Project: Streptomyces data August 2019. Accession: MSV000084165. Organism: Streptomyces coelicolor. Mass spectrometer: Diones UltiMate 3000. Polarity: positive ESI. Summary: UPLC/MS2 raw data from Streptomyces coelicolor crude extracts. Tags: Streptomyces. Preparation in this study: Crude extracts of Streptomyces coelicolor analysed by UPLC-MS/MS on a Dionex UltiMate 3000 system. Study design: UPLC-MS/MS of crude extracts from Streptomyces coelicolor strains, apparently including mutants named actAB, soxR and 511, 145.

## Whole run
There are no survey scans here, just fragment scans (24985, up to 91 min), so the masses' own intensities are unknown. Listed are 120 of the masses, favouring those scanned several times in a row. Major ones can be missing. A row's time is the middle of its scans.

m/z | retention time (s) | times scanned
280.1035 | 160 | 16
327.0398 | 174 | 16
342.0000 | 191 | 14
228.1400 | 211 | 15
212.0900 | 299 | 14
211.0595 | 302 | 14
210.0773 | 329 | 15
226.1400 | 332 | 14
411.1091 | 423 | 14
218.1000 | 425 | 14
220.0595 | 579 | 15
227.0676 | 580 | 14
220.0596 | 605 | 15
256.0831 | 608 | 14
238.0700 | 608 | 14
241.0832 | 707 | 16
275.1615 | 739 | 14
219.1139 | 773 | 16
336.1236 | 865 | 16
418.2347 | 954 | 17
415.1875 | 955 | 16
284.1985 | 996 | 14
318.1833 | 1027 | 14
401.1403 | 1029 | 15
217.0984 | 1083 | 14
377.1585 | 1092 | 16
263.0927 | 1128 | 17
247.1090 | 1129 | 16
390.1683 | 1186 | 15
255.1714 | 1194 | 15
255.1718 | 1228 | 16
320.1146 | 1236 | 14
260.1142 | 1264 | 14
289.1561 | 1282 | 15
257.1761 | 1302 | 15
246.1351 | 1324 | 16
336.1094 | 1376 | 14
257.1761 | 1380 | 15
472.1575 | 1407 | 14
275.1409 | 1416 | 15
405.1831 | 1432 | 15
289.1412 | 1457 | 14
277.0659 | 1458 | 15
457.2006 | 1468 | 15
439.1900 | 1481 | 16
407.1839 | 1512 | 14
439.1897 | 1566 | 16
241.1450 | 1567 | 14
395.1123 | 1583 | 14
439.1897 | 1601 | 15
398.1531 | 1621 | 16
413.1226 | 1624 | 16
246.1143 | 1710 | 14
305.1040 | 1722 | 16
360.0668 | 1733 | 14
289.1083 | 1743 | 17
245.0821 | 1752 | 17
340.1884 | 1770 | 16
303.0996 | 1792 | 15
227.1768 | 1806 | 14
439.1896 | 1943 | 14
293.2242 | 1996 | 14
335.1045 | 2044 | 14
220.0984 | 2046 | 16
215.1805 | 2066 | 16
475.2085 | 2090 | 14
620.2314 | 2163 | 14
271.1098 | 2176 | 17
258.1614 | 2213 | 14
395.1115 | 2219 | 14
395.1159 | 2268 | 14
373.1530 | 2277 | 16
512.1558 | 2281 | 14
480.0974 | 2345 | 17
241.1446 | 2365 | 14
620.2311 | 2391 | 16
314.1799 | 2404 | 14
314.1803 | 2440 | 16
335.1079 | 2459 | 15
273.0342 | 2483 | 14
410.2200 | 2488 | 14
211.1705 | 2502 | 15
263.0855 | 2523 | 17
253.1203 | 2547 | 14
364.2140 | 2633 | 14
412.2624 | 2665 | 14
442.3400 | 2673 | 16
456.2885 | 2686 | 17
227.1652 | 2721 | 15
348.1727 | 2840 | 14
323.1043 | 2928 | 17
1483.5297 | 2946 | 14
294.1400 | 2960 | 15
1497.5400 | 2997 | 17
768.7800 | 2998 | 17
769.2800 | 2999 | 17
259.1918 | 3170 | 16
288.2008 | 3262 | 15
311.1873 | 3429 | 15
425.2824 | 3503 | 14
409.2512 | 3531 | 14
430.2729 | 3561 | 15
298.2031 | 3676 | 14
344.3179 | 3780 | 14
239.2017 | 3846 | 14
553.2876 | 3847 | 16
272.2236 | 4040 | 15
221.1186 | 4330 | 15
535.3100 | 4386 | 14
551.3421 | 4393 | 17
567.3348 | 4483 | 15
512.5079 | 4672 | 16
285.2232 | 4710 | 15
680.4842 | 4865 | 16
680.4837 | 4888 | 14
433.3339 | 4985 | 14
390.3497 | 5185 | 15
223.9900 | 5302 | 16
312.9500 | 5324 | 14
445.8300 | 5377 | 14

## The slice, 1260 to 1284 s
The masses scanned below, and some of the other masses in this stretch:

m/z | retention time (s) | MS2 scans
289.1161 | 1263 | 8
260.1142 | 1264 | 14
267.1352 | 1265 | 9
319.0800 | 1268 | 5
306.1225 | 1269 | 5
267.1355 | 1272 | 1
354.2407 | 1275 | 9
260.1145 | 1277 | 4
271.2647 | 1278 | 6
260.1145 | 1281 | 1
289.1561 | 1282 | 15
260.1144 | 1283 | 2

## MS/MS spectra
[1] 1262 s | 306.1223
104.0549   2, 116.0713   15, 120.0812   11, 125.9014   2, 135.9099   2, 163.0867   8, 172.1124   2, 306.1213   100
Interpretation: cyclo(L-Trp-L-Pro), O=C1NC(Cc2c[nH]c3ccccc23)C(=O)N2CCCC12 or a close isomer (C16H17N3O2, [M+Na]+). Estimated probability 0.91. Likely class: Carboxylic acids and derivatives. Another ion of the same compound would help confirm this.
Fragment ions: 116.0713 C5H10NO2+ loss of C11H7N2Na; 120.0812 C8H10N+ loss of C8H7N2NaO2; 163.0867 C9H11N2O+ loss of C7H6NNaO; 172.1124 C12H14N+ loss of C4H3N2NaO2; 306.1213 C16H17N3NaO2+ precursor

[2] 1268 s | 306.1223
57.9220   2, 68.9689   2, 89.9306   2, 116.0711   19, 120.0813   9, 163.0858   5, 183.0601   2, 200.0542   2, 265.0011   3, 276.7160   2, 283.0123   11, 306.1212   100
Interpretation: cyclo(L-Trp-L-Pro), O=C1NC(Cc2c[nH]c3ccccc23)C(=O)N2CCCC12 or a close isomer (C16H17N3O2, [M+Na]+). Estimated probability 0.91. Likely class: Carboxylic acids and derivatives. Another ion of the same compound would help confirm this.
Fragment ions: 116.0711 C5H10NO2+ loss of C11H7N2Na; 120.0813 C8H10N+ loss of C8H7N2NaO2; 306.1212 C16H17N3NaO2+ precursor

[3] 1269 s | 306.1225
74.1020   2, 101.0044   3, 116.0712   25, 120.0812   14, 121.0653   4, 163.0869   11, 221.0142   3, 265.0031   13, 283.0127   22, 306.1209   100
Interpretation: cyclo(L-Trp-L-Pro), O=C1NC(Cc2c[nH]c3ccccc23)C(=O)N2CCCC12 or a close isomer (C16H17N3O2, [M+Na]+). Estimated probability 0.91. Likely class: Carboxylic acids and derivatives. Another ion of the same compound would help confirm this.
Fragment ions: 116.0712 C5H10NO2+ loss of C11H7N2Na; 120.0812 C8H10N+ loss of C8H7N2NaO2; 121.0653 C8H9O+ loss of C8H8N3NaO; 163.0869 C9H11N2O+ loss of C7H6NNaO; 306.1209 C16H17N3NaO2+ precursor

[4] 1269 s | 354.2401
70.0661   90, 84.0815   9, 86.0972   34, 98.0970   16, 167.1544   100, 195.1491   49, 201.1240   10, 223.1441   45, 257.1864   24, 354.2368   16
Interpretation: Ion C18H32N3O4+, likely [M+H]+ of C18H31N3O4; structure open. Estimated probability 0.94. Likely class: Carboxylic acids and derivatives.
Fragment ions: 70.0661 C4H8N+; 84.0815 C5H10N+; 86.0972 C5H12N+; 98.0970 C6H12N+; 167.1544 C10H19N2+ loss of C8H13NO4; 195.1491 C11H19N2O+ loss of C7H13NO3; 201.1240 C9H17N2O3+ loss of C9H15NO; 223.1441 C12H19N2O2+ loss of C6H13NO2; 257.1864 C13H25N2O3+ loss of C5H7NO; 354.2368 C18H32N3O4+ precursor

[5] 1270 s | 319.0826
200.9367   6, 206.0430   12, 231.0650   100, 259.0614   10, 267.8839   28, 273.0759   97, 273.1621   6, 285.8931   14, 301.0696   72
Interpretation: Best ion formula, uncertain: C16H15O7+. A better scan would help confirm this. Estimated probability 0.69.
Fragment ions: 231.0650 C13H11O4+ loss of C3H4O3; 259.0614 C14H11O5+ loss of C2H4O2; 273.0759 C15H13O5+ loss of CH2O2

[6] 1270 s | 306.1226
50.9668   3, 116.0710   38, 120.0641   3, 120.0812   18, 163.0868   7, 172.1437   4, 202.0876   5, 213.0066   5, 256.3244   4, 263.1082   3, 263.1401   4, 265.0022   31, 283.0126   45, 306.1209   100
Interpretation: Composition C16H17N3NaO2+; not identified further. Another ion of the same compound would help confirm this.

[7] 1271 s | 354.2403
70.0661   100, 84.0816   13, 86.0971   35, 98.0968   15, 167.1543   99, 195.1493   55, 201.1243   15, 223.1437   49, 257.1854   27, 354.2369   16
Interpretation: Ion C18H32N3O4+, likely [M+H]+ of C18H31N3O4; structure open. Estimated probability 0.94. Likely class: Carboxylic acids and derivatives.
Fragment ions: 70.0661 C4H8N+; 84.0816 C5H10N+; 86.0971 C5H12N+; 98.0968 C6H12N+; 167.1543 C10H19N2+ loss of C8H13NO4; 195.1493 C11H19N2O+ loss of C7H13NO3; 201.1243 C9H17N2O3+ loss of C9H15NO; 223.1437 C12H19N2O2+ loss of C6H13NO2; 257.1854 C13H25N2O3+ loss of C5H7NO; 354.2369 C18H32N3O4+ precursor

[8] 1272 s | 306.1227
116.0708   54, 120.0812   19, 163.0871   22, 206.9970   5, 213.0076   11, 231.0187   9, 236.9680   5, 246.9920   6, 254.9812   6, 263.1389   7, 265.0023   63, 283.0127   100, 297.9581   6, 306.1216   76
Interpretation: Composition C16H17N3NaO2+; not identified further. Another ion of the same compound would help confirm this. Some main peaks are unassigned, so the spectrum may be mixed.

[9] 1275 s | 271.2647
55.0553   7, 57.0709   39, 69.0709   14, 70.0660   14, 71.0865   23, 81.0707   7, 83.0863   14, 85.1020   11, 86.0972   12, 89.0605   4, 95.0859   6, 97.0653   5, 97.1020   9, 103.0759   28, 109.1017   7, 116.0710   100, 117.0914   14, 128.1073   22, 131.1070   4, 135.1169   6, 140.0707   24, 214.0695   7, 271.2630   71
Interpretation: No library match. Formula: undetermined. Fragments with one fitting formula: 117.0914 C6H13O2+, 103.0759 C5H11O2+, 97.1020 C7H13+, 85.1020 C6H13+, 83.0863 C6H11+, 71.0865 C5H11+, 70.0660 C4H8N+, 69.0709 C5H9+, 57.0709 C4H9+, 55.0553 C4H7+.

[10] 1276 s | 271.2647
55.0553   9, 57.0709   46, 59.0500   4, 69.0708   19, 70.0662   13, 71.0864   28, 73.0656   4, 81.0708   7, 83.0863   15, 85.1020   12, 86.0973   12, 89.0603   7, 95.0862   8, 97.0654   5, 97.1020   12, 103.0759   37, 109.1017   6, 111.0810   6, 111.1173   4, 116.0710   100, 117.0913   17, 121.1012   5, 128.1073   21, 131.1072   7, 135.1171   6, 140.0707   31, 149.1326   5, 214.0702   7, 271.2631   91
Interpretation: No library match. Formula: undetermined. Fragments with one fitting formula: 131.1072 C7H15O2+, 103.0759 C5H11O2+, 97.1020 C7H13+, 89.0603 C4H9O2+, 85.1020 C6H13+, 83.0863 C6H11+, 71.0864 C5H11+, 70.0662 C4H8N+, 69.0708 C5H9+, 57.0709 C4H9+, 55.0553 C4H7+.

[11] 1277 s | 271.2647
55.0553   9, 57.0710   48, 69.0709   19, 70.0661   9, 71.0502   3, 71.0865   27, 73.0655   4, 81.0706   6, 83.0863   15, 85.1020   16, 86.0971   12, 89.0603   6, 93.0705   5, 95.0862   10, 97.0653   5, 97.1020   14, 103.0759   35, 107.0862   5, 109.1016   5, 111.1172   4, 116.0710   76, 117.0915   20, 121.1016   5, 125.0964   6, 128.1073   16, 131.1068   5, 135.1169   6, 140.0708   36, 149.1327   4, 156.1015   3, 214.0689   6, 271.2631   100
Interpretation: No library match. Formula: undetermined. Fragments with one fitting formula: 117.0915 C6H13O2+, 111.1172 C8H15+, 103.0759 C5H11O2+, 97.1020 C7H13+, 89.0603 C4H9O2+, 85.1020 C6H13+, 83.0863 C6H11+, 73.0655 C4H9O+, 71.0865 C5H11+, 70.0661 C4H8N+, 69.0709 C5H9+, 57.0710 C4H9+.

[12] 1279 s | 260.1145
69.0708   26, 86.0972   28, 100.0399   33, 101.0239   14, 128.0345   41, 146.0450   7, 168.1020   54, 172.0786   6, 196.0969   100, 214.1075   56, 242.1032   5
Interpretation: Ion C11H18NO6+, likely [M+H]+ of C11H17NO6; structure open. Estimated probability 0.99. Likely class: Carboxylic acids and derivatives.
Chance of each structure for C11H17NO6 [M+H]+: CCC(C)C(NC(=O)C(=O)CCC(=O)O)C(=O)O (in silico), p=0.19; none of these, p=0.81
Fragment ions: 69.0708 C5H9+ loss of C6H9NO6; 86.0972 C5H12N+ loss of C6H6O6; 100.0399 C4H6NO2+ loss of C7H12O4; 101.0239 C4H5O3+ loss of C7H13NO3; 128.0345 C5H6NO3+ loss of C6H12O3; 146.0450 C5H8NO4+ loss of C6H10O2; 168.1020 C9H14NO2+ loss of C2H4O4; 196.0969 C10H14NO3+ loss of CH2O2 + H2O; 214.1075 C10H16NO4+ loss of CH2O2; 242.1032 C11H16NO5+ loss of H2O

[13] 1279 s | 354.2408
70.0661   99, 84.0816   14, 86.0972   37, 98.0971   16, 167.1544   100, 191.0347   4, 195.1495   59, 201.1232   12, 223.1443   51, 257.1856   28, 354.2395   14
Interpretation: Ion C18H32N3O4+, likely [M+H]+ of C18H31N3O4; structure open. Estimated probability 0.94. Likely class: Carboxylic acids and derivatives.
Fragment ions: 70.0661 C4H8N+; 84.0816 C5H10N+; 86.0972 C5H12N+; 98.0971 C6H12N+; 167.1544 C10H19N2+ loss of C8H13NO4; 191.0347 C10H7O4+; 195.1495 C11H19N2O+ loss of C7H13NO3; 201.1232 C9H17N2O3+ loss of C9H15NO; 223.1443 C12H19N2O2+ loss of C6H13NO2; 257.1856 C13H25N2O3+ loss of C5H7NO; 354.2395 C18H32N3O4+ precursor

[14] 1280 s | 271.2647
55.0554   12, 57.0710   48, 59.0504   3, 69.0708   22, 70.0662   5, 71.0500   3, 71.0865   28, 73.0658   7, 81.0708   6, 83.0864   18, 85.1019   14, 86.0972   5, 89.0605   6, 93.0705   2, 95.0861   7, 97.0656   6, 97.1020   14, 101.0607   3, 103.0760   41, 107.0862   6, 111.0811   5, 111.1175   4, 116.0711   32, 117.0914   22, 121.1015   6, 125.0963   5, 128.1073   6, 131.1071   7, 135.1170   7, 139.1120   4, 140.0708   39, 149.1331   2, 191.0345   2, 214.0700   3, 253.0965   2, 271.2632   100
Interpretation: Ion C17H35O2+, likely [M+H]+ of C17H34O2; structure open. Estimated probability 0.99. Likely class: Fatty Acyls.
Fragment ions: 57.0710 C4H9+; 69.0708 C5H9+; 71.0500 C4H7O+; 71.0865 C5H11+; 73.0658 C4H9O+ loss of C13H26O; 81.0708 C6H9+; 83.0864 C6H11+ loss of C11H24O2; 85.1019 C6H13+ loss of C11H22O2; 93.0705 C7H9+; 95.0861 C7H11+; 97.0656 C6H9O+; 97.1020 C7H13+ loss of C10H22O2; 101.0607 C5H9O2+ loss of C12H26; 103.0760 C5H11O2+ loss of C12H24; 107.0862 C8H11+; 111.0811 C7H11O+; 111.1175 C8H15+ loss of C9H20O2; 117.0914 C6H13O2+ loss of C11H22; 121.1015 C9H13+; 125.0963 C8H13O+; 131.1071 C7H15O2+ loss of C10H20; 135.1170 C10H15+; 139.1120 C9H15O+; 149.1331 C11H17+; 271.2632 C17H35O2+ precursor

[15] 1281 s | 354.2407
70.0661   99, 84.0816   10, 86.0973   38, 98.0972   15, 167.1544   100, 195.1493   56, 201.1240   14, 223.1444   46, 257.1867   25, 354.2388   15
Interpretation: Ion C18H32N3O4+, likely [M+H]+ of C18H31N3O4; structure open. Estimated probability 0.94. Likely class: Carboxylic acids and derivatives.
Fragment ions: 70.0661 C4H8N+; 84.0816 C5H10N+; 86.0973 C5H12N+; 98.0972 C6H12N+; 167.1544 C10H19N2+ loss of C8H13NO4; 195.1493 C11H19N2O+ loss of C7H13NO3; 201.1240 C9H17N2O3+ loss of C9H15NO; 223.1444 C12H19N2O2+ loss of C6H13NO2; 257.1867 C13H25N2O3+ loss of C5H7NO; 354.2388 C18H32N3O4+ precursor

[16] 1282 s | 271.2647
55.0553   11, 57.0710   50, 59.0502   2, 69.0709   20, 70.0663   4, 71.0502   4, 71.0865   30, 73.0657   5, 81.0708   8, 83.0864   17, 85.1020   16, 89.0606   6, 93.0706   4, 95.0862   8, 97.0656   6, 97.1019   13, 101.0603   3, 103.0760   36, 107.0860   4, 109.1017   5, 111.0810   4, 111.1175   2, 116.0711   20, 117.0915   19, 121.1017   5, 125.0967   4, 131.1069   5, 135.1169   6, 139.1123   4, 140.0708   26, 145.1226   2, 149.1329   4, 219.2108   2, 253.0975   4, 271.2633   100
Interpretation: Ion C17H35O2+, likely [M+H]+ of C17H34O2; structure open. Estimated probability 0.97. Likely class: Fatty Acyls.
Chance of each structure for C17H34O2 [M+H]+: Methyl hexadecanoate, CCCCCCCCCCCCCCCC(=O)OC, p=0.38; none of these, p=0.62
Fragment ions: 55.0553 C4H7+; 57.0710 C4H9+; 59.0502 C3H7O+; 69.0709 C5H9+; 71.0502 C4H7O+; 71.0865 C5H11+; 73.0657 C4H9O+ loss of C13H26O; 81.0708 C6H9+; 83.0864 C6H11+ loss of C11H24O2; 85.1020 C6H13+ loss of C11H22O2; 93.0706 C7H9+; 95.0862 C7H11+; 97.0656 C6H9O+; 97.1019 C7H13+ loss of C10H22O2; 101.0603 C5H9O2+ loss of C12H26; 103.0760 C5H11O2+ loss of C12H24; 107.0860 C8H11+; 109.1017 C8H13+; 111.0810 C7H11O+; 111.1175 C8H15+ loss of C9H20O2; 117.0915 C6H13O2+ loss of C11H22; 121.1017 C9H13+; 125.0967 C8H13O+; 131.1069 C7H15O2+ loss of C10H20; 135.1169 C10H15+; 139.1123 C9H15O+; 145.1226 C8H17O2+ loss of C9H18; 149.1329 C11H17+; 219.2108 C16H27+; 271.2633 C17H35O2+ precursor

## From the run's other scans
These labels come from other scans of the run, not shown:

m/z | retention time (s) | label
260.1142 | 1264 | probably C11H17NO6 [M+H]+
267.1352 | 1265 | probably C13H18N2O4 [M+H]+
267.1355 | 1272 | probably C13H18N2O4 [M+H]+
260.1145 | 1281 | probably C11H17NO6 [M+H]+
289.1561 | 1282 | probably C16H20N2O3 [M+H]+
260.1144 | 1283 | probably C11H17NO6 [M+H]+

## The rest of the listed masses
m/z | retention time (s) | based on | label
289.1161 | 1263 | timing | probably [M+Na]+ of the molecule that gives 267.1352 (C13H18N2O4)
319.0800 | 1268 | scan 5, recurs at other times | tentatively C16H15O7+ (perhaps background, or a peak's tail)
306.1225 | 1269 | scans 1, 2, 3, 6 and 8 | likely cyclo(L-Trp-L-Pro) or an isomer, C16H17N3O2 [M+Na]+
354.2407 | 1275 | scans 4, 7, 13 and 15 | probably C18H31N3O4 [M+H]+
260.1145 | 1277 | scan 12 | probably C11H17NO6 [M+H]+
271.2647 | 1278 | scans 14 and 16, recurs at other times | probably C17H34O2 [M+H]+ (perhaps background, or a peak's tail)

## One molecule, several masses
- At 1265 s, 2 masses probably come from one molecule, C13H18N2O4: 267.1352 [M+H]+ and 289.1161 [M+Na]+.